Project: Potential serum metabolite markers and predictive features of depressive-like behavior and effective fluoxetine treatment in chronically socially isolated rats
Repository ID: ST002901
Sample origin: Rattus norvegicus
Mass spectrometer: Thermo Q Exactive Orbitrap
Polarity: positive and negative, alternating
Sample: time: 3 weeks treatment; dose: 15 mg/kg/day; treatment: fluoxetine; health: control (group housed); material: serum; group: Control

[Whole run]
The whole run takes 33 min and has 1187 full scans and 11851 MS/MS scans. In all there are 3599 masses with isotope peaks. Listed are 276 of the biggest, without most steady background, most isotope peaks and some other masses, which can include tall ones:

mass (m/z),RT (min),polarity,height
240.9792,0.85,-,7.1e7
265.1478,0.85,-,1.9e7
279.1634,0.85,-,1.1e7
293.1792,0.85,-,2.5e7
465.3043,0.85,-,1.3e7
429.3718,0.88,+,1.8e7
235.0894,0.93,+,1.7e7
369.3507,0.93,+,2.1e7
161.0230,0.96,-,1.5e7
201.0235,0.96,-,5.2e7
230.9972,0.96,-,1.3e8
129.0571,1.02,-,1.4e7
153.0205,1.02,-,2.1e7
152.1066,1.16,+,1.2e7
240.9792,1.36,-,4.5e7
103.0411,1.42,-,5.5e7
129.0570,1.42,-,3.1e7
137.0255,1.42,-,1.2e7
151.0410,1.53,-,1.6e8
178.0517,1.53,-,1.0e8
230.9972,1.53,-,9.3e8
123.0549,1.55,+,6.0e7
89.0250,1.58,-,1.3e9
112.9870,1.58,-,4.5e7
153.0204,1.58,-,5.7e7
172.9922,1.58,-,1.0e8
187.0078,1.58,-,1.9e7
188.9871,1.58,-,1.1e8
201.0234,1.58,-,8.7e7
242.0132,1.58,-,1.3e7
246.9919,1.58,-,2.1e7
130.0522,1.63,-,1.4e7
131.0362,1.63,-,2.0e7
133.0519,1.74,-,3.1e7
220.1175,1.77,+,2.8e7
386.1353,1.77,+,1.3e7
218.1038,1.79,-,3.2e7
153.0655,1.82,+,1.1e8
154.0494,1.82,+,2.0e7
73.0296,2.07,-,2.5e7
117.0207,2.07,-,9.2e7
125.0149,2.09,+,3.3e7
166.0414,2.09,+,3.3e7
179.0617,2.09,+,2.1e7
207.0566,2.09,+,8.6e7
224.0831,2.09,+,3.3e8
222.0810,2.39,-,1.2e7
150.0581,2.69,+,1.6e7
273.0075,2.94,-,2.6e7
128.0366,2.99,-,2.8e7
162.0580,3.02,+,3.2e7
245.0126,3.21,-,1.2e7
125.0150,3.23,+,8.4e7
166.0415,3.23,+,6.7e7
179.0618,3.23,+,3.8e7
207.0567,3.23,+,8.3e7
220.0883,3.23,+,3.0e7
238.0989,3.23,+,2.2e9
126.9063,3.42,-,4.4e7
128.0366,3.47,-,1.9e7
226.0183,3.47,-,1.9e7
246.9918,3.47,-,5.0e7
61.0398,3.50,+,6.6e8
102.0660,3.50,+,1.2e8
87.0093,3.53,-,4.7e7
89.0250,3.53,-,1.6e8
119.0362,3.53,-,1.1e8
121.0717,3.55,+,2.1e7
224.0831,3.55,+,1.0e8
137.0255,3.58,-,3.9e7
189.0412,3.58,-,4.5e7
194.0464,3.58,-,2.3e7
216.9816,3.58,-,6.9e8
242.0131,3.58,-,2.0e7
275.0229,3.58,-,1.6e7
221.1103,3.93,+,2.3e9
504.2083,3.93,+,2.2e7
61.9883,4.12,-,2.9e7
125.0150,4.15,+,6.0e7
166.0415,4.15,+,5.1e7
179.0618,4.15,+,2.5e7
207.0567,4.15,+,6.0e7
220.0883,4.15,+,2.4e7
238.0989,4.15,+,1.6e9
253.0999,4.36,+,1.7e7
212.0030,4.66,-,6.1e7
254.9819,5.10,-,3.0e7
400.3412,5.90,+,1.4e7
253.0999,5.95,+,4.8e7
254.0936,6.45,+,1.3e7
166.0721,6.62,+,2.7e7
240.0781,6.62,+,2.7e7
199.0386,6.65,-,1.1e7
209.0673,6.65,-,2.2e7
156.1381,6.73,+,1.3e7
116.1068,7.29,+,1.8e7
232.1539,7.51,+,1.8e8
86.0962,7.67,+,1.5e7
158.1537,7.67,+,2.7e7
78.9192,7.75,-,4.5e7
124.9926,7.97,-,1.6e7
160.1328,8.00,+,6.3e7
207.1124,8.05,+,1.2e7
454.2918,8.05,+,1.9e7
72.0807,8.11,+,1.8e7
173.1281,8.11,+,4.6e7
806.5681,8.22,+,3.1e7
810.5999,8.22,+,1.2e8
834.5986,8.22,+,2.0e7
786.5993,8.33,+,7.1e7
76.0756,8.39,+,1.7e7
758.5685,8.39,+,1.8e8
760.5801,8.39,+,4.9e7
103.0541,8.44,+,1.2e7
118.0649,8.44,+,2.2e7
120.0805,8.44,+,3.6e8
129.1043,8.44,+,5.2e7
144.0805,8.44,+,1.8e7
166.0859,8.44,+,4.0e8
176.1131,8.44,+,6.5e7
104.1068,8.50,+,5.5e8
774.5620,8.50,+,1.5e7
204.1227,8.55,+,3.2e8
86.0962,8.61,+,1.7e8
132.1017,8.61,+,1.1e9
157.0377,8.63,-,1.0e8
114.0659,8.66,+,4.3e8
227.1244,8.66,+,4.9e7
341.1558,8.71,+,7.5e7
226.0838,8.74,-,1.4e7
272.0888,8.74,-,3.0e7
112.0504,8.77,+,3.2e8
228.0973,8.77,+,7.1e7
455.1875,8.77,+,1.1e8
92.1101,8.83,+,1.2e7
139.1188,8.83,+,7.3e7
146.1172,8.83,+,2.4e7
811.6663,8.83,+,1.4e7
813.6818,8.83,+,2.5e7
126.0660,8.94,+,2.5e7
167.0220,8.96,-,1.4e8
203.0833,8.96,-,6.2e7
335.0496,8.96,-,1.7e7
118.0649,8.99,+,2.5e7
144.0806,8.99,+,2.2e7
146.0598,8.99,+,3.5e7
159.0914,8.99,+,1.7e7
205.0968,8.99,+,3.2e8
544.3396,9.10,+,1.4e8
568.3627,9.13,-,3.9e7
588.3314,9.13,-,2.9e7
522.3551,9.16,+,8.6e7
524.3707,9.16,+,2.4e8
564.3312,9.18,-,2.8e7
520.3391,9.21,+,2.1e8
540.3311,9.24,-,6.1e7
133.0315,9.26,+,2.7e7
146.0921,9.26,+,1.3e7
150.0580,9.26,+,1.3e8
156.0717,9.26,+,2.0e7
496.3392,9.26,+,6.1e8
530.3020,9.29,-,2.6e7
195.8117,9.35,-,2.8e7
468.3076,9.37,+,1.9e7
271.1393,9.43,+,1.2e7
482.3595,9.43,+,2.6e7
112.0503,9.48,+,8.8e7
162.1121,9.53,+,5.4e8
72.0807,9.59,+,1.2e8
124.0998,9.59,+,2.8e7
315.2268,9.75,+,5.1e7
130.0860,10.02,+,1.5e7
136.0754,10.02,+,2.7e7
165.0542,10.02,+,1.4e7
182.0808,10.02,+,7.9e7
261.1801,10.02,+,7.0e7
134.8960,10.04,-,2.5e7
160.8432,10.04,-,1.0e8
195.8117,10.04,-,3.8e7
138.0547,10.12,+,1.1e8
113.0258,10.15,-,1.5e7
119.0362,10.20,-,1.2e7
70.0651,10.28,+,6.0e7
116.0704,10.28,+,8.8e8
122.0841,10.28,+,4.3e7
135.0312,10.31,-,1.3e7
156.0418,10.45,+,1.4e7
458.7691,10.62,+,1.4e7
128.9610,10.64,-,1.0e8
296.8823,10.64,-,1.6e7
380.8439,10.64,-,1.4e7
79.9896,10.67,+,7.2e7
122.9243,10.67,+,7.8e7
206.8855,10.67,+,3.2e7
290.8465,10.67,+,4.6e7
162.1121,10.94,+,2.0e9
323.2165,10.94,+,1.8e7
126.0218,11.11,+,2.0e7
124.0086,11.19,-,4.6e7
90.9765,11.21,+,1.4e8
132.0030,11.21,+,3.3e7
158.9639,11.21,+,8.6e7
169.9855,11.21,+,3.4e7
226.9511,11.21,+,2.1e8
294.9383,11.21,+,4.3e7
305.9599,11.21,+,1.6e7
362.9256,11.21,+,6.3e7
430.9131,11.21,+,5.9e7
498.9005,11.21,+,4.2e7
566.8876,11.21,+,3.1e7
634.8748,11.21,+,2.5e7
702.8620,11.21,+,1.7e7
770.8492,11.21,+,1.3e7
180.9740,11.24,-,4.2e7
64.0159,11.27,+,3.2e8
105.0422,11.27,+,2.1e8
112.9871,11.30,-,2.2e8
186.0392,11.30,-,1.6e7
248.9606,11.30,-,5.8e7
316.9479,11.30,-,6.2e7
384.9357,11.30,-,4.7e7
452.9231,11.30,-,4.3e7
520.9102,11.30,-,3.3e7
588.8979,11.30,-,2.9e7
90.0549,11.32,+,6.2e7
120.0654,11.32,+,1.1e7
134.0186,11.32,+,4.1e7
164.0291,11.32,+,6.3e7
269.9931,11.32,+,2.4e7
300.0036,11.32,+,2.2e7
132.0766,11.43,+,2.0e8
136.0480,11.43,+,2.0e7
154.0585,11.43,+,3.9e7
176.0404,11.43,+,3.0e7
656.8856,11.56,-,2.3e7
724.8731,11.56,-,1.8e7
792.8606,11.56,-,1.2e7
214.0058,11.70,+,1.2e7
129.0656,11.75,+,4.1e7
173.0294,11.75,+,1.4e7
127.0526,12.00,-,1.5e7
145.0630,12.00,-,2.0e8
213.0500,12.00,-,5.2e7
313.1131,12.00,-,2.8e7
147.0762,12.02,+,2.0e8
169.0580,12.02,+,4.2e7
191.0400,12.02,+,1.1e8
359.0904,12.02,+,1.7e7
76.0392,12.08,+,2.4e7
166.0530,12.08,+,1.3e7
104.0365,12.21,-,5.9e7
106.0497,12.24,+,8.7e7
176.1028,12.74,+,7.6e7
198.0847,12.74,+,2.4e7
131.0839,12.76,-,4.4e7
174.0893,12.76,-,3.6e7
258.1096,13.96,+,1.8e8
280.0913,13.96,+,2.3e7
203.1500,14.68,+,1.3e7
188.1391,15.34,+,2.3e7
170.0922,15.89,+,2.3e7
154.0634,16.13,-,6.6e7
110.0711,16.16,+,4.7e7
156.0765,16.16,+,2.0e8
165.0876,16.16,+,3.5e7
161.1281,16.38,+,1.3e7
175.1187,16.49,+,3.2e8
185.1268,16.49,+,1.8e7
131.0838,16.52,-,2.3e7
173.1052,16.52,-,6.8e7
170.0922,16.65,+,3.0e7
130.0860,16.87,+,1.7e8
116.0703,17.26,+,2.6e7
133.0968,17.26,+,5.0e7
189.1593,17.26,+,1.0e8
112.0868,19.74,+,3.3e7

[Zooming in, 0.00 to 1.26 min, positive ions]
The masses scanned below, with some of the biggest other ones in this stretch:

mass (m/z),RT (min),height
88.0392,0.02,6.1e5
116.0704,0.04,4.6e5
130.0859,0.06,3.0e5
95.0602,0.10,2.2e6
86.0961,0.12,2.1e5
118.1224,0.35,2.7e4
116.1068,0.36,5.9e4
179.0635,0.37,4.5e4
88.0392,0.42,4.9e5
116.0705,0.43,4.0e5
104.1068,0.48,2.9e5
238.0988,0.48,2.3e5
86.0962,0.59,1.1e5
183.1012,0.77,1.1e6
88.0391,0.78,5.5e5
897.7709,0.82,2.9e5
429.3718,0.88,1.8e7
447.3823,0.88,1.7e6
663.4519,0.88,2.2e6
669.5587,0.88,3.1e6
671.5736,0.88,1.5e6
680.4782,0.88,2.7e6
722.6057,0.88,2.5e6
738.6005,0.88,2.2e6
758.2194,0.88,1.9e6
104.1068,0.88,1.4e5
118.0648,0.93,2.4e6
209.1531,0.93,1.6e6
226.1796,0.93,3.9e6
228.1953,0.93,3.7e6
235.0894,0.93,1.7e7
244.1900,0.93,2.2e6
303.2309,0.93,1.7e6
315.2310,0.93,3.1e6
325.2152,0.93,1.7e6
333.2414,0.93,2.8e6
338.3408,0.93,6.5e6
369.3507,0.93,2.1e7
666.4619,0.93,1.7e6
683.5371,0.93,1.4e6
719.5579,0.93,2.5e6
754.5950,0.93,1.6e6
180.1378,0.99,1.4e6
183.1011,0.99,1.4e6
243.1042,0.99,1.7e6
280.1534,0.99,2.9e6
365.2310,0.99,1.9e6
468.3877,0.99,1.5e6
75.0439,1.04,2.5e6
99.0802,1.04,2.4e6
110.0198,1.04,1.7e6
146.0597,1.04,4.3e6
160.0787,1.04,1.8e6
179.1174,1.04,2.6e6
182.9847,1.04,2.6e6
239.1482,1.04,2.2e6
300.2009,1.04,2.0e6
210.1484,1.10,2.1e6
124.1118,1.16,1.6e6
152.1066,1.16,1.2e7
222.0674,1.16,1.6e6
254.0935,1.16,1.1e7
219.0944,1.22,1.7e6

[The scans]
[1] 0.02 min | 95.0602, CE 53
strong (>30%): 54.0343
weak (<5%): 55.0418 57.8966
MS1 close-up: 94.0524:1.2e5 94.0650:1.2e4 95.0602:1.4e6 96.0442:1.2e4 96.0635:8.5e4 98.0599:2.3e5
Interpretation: Composition C5H7N2+; not identified further.
Peak assignments:
  54.0343 C3H4N+

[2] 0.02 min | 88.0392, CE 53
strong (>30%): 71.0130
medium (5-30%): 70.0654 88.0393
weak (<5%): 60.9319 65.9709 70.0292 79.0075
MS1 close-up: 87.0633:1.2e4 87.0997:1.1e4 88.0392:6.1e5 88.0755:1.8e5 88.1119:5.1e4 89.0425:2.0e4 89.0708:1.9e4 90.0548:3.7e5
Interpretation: Composition C3H6NO2+; not identified further.
Peak assignments:
  71.0130 C3H3O2+
  88.0393 precursor

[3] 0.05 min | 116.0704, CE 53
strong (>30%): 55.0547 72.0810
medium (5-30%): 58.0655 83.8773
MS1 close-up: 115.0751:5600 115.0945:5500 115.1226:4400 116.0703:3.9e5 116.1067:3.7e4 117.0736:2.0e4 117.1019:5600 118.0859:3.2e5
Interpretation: Composition C5H10NO2+; not identified further.
Peak assignments:
  55.0547 C4H7+
  58.0655 C3H8N+
  72.0810 C4H10N+

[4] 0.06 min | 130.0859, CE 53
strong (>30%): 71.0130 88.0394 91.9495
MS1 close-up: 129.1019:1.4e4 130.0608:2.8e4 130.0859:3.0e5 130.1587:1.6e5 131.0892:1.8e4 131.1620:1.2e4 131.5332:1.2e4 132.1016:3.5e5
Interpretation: Composition C6H12NO2+; not identified further.
Peak assignments:
  71.0130 C3H3O2+
  88.0394 C3H6NO2+

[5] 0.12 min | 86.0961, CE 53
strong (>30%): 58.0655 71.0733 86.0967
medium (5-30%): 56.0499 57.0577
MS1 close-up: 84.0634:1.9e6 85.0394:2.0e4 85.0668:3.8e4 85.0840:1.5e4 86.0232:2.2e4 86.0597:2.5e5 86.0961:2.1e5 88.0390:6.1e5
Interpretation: Composition C5H12N+; not identified further. Likely class: Organonitrogen compounds.
Peak assignments:
  56.0499 C3H6N+
  58.0655 C3H8N+
  86.0967 precursor

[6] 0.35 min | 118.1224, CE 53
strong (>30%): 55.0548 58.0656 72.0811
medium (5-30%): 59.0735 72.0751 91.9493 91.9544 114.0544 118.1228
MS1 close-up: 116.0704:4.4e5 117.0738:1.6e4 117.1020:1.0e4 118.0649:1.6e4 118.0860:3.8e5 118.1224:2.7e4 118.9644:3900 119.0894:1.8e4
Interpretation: Composition C6H16NO+; not identified further. Likely class: Organonitrogen compounds.
Peak assignments:
  55.0548 C4H7+
  58.0656 C3H8N+
  72.0811 C4H10N+
  118.1228 precursor
Ranked candidates for C6H16NO [M]+:
  2-methylcholine, CC(O)C[N+](C)(C)C: 0.10
  other: 0.90

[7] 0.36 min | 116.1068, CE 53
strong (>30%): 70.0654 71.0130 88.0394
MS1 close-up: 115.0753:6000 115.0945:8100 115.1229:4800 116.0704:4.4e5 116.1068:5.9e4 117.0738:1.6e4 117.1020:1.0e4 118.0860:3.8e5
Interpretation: Composition C6H14NO+; not identified further. The spectrum may be mixed.

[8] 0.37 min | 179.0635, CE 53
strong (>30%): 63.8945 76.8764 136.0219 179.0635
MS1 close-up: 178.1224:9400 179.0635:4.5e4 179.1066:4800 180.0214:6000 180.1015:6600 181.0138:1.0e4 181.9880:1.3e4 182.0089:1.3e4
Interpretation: Ion formula probably C9H11N2S+.
Peak assignments:
  136.0219 C7H6NS+
  179.0635 precursor

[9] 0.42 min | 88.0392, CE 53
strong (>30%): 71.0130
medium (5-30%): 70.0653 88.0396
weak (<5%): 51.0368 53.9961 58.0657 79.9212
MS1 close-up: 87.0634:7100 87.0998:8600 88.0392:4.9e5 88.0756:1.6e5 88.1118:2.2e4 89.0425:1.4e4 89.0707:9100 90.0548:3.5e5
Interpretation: Composition C3H6NO2+; not identified further.
Peak assignments:
  71.0130 C3H3O2+
  88.0396 precursor

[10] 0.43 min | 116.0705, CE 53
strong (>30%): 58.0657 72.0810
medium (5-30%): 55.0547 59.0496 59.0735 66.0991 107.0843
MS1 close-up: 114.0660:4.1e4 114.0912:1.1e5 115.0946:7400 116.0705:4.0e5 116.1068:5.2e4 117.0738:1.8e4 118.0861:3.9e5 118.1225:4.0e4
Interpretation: Composition C5H10NO2+; not identified further.
Peak assignments:
  55.0547 C4H7+
  58.0657 C3H8N+
  59.0496 C3H7O+
  72.0810 C4H10N+

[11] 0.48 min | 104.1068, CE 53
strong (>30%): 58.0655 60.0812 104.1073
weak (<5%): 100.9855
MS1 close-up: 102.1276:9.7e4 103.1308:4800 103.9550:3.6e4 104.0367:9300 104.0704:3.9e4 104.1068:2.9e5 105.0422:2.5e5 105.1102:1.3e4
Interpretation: Composition C5H14NO+; not identified further. Likely class: Organonitrogen compounds.
Peak assignments:
  58.0655 C3H8N+
  60.0812 C3H10N+
  104.1073 precursor

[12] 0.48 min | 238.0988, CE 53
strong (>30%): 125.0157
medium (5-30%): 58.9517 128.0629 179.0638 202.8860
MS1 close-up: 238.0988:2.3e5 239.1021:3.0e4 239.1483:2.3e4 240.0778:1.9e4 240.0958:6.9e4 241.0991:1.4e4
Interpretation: Composition C13H17ClNO+; not identified further.
Peak assignments:
  125.0157 C7H6Cl+
  128.0629 C10H8+•

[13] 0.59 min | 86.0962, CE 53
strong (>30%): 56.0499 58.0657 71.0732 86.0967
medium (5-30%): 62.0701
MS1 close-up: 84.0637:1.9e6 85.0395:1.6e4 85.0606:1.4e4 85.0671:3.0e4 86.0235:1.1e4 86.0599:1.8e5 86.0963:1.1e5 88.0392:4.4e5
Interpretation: Composition C5H12N+; not identified further. Likely class: Organonitrogen compounds.
Peak assignments:
  56.0499 C3H6N+
  58.0657 C3H8N+
  86.0967 precursor

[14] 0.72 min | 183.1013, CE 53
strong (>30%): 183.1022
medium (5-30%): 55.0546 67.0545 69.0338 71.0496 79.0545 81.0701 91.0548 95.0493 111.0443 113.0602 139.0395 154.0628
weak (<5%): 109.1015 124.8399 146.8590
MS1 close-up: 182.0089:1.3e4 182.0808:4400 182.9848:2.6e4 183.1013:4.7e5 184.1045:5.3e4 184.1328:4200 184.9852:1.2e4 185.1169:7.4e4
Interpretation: Likely formula C10H14O3 ([M+H]+, ion C10H15O3+). Likely class: Pyrans.
Peak assignments:
  55.0546 C4H7+
  67.0545 C5H7+
  69.0338 C4H5O+
  71.0496 C4H7O+
  79.0545 C6H7+
  81.0701 C6H9+
  91.0548 C7H7+
  95.0493 C6H7O+
  109.1015 C8H13+
  111.0443 C6H7O2+
  113.0602 C6H9O2+
  139.0395 C7H7O3+
  154.0628 C8H10O3+•
  183.1022 precursor
Ranked candidates for C10H14O3 [M+H]+:
  Isogermicidin B, CCCc1cc(O)c(CC)c(=O)o1: 0.22
  Germicidin A/B, CCc1c(O)cc(C(C)C)oc1=O: 0.12
  4-hydroxy-3,6-dimethyl-5-propylpyran-2-one, CCCc1c(C)oc(=O)c(C)c1O: 0.08
  5-ethyl-4-hydroxy-6-propylpyran-2-one, CCCc1oc(=O)cc(O)c1CC: 0.05
  other: 0.53

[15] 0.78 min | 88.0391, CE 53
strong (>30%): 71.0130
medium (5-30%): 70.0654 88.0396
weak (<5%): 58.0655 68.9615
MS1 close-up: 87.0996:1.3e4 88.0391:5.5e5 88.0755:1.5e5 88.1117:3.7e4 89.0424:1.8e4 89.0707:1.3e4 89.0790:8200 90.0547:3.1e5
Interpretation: Composition C3H6NO2+; not identified further.
Peak assignments:
  71.0130 C3H3O2+
  88.0396 precursor

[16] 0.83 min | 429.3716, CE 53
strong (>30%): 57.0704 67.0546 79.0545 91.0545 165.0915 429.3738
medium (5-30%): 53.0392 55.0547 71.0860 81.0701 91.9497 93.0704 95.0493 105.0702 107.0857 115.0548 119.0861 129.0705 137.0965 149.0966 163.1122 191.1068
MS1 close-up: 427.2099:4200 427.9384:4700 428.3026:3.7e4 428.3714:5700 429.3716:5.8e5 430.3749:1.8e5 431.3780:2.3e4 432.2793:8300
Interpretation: Composition C29H49O2+; not identified further.
Peak assignments:
  53.0392 C4H5+
  55.0547 C4H7+
  57.0704 C4H9+
  67.0546 C5H7+
  71.0860 C5H11+
  79.0545 C6H7+
  81.0701 C6H9+
  91.0545 C7H7+
  93.0704 C7H9+
  95.0493 C6H7O+
  105.0702 C8H9+
  107.0857 C8H11+
  115.0548 C9H7+
  119.0861 C9H11+
  129.0705 C10H9+
  137.0965 C9H13O+
  149.0966 C10H13O+
  163.1122 C11H15O+
  165.0915 C10H13O2+
  191.1068 C12H15O2+
  429.3738 precursor

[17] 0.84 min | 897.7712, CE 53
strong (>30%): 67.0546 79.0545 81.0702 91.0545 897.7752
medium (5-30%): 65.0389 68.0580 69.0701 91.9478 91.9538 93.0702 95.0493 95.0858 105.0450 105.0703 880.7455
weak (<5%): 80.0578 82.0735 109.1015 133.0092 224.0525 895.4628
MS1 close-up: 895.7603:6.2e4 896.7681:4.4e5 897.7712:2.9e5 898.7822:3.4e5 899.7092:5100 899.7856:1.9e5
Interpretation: Ion formula probably C57H102NO6+.

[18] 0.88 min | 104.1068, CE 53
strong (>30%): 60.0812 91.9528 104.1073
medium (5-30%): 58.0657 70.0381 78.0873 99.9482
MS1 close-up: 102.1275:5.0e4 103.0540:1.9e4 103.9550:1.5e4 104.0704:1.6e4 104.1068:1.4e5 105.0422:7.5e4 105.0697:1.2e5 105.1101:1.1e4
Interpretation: Composition C5H14NO+; not identified further. Likely class: Organonitrogen compounds.
Peak assignments:
  58.0657 C3H8N+
  60.0812 C3H10N+
  104.1073 precursor

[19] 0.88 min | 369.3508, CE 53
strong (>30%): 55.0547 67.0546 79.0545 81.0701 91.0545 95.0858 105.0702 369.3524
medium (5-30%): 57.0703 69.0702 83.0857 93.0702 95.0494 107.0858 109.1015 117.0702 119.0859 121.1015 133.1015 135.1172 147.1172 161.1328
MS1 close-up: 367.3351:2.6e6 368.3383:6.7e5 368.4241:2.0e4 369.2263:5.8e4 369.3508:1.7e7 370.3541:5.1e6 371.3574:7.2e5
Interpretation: Composition C27H45+; not identified further.
Peak assignments:
  55.0547 C4H7+
  57.0703 C4H9+
  67.0546 C5H7+
  69.0702 C5H9+
  79.0545 C6H7+
  81.0701 C6H9+
  83.0857 C6H11+
  91.0545 C7H7+
  93.0702 C7H9+
  95.0858 C7H11+
  105.0702 C8H9+
  107.0858 C8H11+
  109.1015 C8H13+
  117.0702 C9H9+
  119.0859 C9H11+
  121.1015 C9H13+
  133.1015 C10H13+
  135.1172 C10H15+
  147.1172 C11H15+
  161.1328 C12H17+
  369.3524 precursor

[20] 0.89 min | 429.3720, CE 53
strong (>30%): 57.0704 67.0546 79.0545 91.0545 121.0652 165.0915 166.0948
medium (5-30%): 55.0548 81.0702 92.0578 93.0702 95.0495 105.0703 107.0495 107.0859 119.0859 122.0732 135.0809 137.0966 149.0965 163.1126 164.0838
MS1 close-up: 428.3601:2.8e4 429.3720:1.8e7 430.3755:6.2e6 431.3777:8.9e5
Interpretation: Composition C29H49O2+; not identified further.
Peak assignments:
  55.0548 C4H7+
  57.0704 C4H9+
  67.0546 C5H7+
  79.0545 C6H7+
  81.0702 C6H9+
  91.0545 C7H7+
  93.0702 C7H9+
  95.0495 C6H7O+
  105.0703 C8H9+
  107.0495 C7H7O+
  107.0859 C8H11+
  119.0859 C9H11+
  121.0652 C8H9O+
  122.0732 C8H10O+•
  135.0809 C9H11O+
  137.0966 C9H13O+
  149.0965 C10H13O+
  163.1126 C11H15O+
  164.0838 C10H12O2+•
  165.0915 C10H13O2+
Ranked candidates for C29H48O2 [M+H]+:
  Cc1c(C)c2c(c(C)c1O)C=CC(C)(CCCC(C)CCCC(C)CCCC(C)C)O2: 0.36
  CC(=CCC1=C(C)C(=O)C(C)=C(C)C1=O)CCCC(C)CCCC(C)CCCC(C)C: 0.10
  other: 0.54

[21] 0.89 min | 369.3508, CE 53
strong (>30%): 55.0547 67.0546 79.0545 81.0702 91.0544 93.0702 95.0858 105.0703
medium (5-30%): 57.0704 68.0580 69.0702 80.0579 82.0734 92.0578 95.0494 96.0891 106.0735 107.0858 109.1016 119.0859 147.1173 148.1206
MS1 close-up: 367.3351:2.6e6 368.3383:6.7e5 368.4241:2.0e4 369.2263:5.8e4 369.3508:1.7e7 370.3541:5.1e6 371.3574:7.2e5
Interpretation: Composition C27H45+; not identified further.
Peak assignments:
  55.0547 C4H7+
  57.0704 C4H9+
  67.0546 C5H7+
  69.0702 C5H9+
  79.0545 C6H7+
  81.0702 C6H9+
  91.0544 C7H7+
  93.0702 C7H9+
  95.0858 C7H11+
  105.0703 C8H9+
  107.0858 C8H11+
  109.1016 C8H13+
  119.0859 C9H11+
  147.1173 C11H15+

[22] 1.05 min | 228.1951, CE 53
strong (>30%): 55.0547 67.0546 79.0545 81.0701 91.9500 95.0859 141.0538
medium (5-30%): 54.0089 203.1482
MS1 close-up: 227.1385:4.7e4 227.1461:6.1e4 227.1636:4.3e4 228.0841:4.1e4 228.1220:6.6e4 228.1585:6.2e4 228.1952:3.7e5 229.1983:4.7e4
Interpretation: Composition C13H26NO2+; not identified further.
Peak assignments:
  55.0547 C4H7+
  67.0546 C5H7+
  79.0545 C6H7+
  81.0701 C6H9+
  95.0859 C7H11+

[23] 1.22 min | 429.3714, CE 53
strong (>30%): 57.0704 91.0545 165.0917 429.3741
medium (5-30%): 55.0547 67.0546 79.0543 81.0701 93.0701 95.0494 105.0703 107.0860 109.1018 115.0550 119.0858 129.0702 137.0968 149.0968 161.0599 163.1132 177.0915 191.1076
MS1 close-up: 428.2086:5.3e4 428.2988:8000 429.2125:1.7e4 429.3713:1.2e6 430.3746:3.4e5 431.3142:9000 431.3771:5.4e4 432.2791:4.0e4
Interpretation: Composition C29H49O2+; not identified further.
Peak assignments:
  55.0547 C4H7+
  57.0704 C4H9+
  67.0546 C5H7+
  79.0543 C6H7+
  81.0701 C6H9+
  91.0545 C7H7+
  93.0701 C7H9+
  95.0494 C6H7O+
  105.0703 C8H9+
  107.0860 C8H11+
  109.1018 C8H13+
  115.0550 C9H7+
  119.0858 C9H11+
  129.0702 C10H9+
  137.0968 C9H13O+
  149.0968 C10H13O+
  161.0599 C10H9O2+
  163.1132 C11H15O+
  165.0917 C10H13O2+
  177.0915 C11H13O2+
  191.1076 C12H15O2+
  429.3741 precursor

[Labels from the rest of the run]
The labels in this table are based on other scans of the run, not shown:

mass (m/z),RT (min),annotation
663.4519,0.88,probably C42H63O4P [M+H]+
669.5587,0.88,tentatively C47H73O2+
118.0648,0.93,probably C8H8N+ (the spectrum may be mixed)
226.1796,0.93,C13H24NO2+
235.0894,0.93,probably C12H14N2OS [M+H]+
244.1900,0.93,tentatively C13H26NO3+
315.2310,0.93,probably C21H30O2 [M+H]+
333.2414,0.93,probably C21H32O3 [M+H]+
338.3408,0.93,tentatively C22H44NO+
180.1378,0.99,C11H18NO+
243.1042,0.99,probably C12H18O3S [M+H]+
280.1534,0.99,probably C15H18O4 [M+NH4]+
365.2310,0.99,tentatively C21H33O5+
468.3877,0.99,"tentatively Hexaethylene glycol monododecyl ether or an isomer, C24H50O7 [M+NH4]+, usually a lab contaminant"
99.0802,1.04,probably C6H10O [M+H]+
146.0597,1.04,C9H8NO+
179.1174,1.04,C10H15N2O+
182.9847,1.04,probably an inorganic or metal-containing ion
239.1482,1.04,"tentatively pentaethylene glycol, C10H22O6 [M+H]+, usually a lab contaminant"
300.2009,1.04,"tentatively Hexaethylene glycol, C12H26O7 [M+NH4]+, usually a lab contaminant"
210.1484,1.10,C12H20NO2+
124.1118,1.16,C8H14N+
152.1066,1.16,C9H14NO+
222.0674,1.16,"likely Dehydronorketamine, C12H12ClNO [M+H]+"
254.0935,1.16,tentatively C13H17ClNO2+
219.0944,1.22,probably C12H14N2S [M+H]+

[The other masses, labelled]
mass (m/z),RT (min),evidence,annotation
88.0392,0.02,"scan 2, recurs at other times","C3H6NO2+ (perhaps background, or a peak's tail)"
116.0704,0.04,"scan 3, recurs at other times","C5H10NO2+ (perhaps background, or a peak's tail)"
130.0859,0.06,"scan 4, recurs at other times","C6H12NO2+ (perhaps background, or a peak's tail)"
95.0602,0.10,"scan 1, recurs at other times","C5H7N2+ (perhaps background, or a peak's tail)"
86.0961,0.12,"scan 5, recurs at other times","C5H12N+ (perhaps background, or a peak's tail)"
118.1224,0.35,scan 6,C6H16NO+
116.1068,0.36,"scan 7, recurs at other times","probably C6H14NO+ (the spectrum may be mixed) (perhaps background, or a peak's tail)"
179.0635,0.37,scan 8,tentatively C9H11N2S+
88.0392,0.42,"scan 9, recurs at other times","C3H6NO2+ (perhaps background, or a peak's tail)"
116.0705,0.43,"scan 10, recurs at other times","C5H10NO2+ (perhaps background, or a peak's tail)"
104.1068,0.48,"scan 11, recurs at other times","C5H14NO+ (perhaps background, or a peak's tail)"
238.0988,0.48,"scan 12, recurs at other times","C13H17ClNO+ (perhaps background, or a peak's tail)"
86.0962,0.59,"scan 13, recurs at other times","C5H12N+ (perhaps background, or a peak's tail)"
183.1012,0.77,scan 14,probably C10H14O3 [M+H]+
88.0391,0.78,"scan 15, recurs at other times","C3H6NO2+ (perhaps background, or a peak's tail)"
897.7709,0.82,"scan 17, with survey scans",probably an isotope peak of 896.7672
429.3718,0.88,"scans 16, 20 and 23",C29H49O2+
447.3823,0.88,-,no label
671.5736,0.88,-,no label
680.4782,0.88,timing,probably [M+NH4]+ of the molecule that gives 663.4519 (C42H63O4P)
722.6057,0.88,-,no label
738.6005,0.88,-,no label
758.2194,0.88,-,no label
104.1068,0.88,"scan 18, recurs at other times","C5H14NO+ (perhaps background, or a peak's tail)"
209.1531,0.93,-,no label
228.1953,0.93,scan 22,C13H26NO2+
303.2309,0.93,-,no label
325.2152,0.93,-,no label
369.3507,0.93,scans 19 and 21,C27H45+
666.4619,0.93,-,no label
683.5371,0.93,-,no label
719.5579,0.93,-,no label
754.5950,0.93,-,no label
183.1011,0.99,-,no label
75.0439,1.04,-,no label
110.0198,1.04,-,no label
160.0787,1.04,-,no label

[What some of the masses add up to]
- At 0.88 min, 2 masses probably come from one molecule, C42H63O4P: 663.4519 [M+H]+ and 680.4782 [M+NH4]+.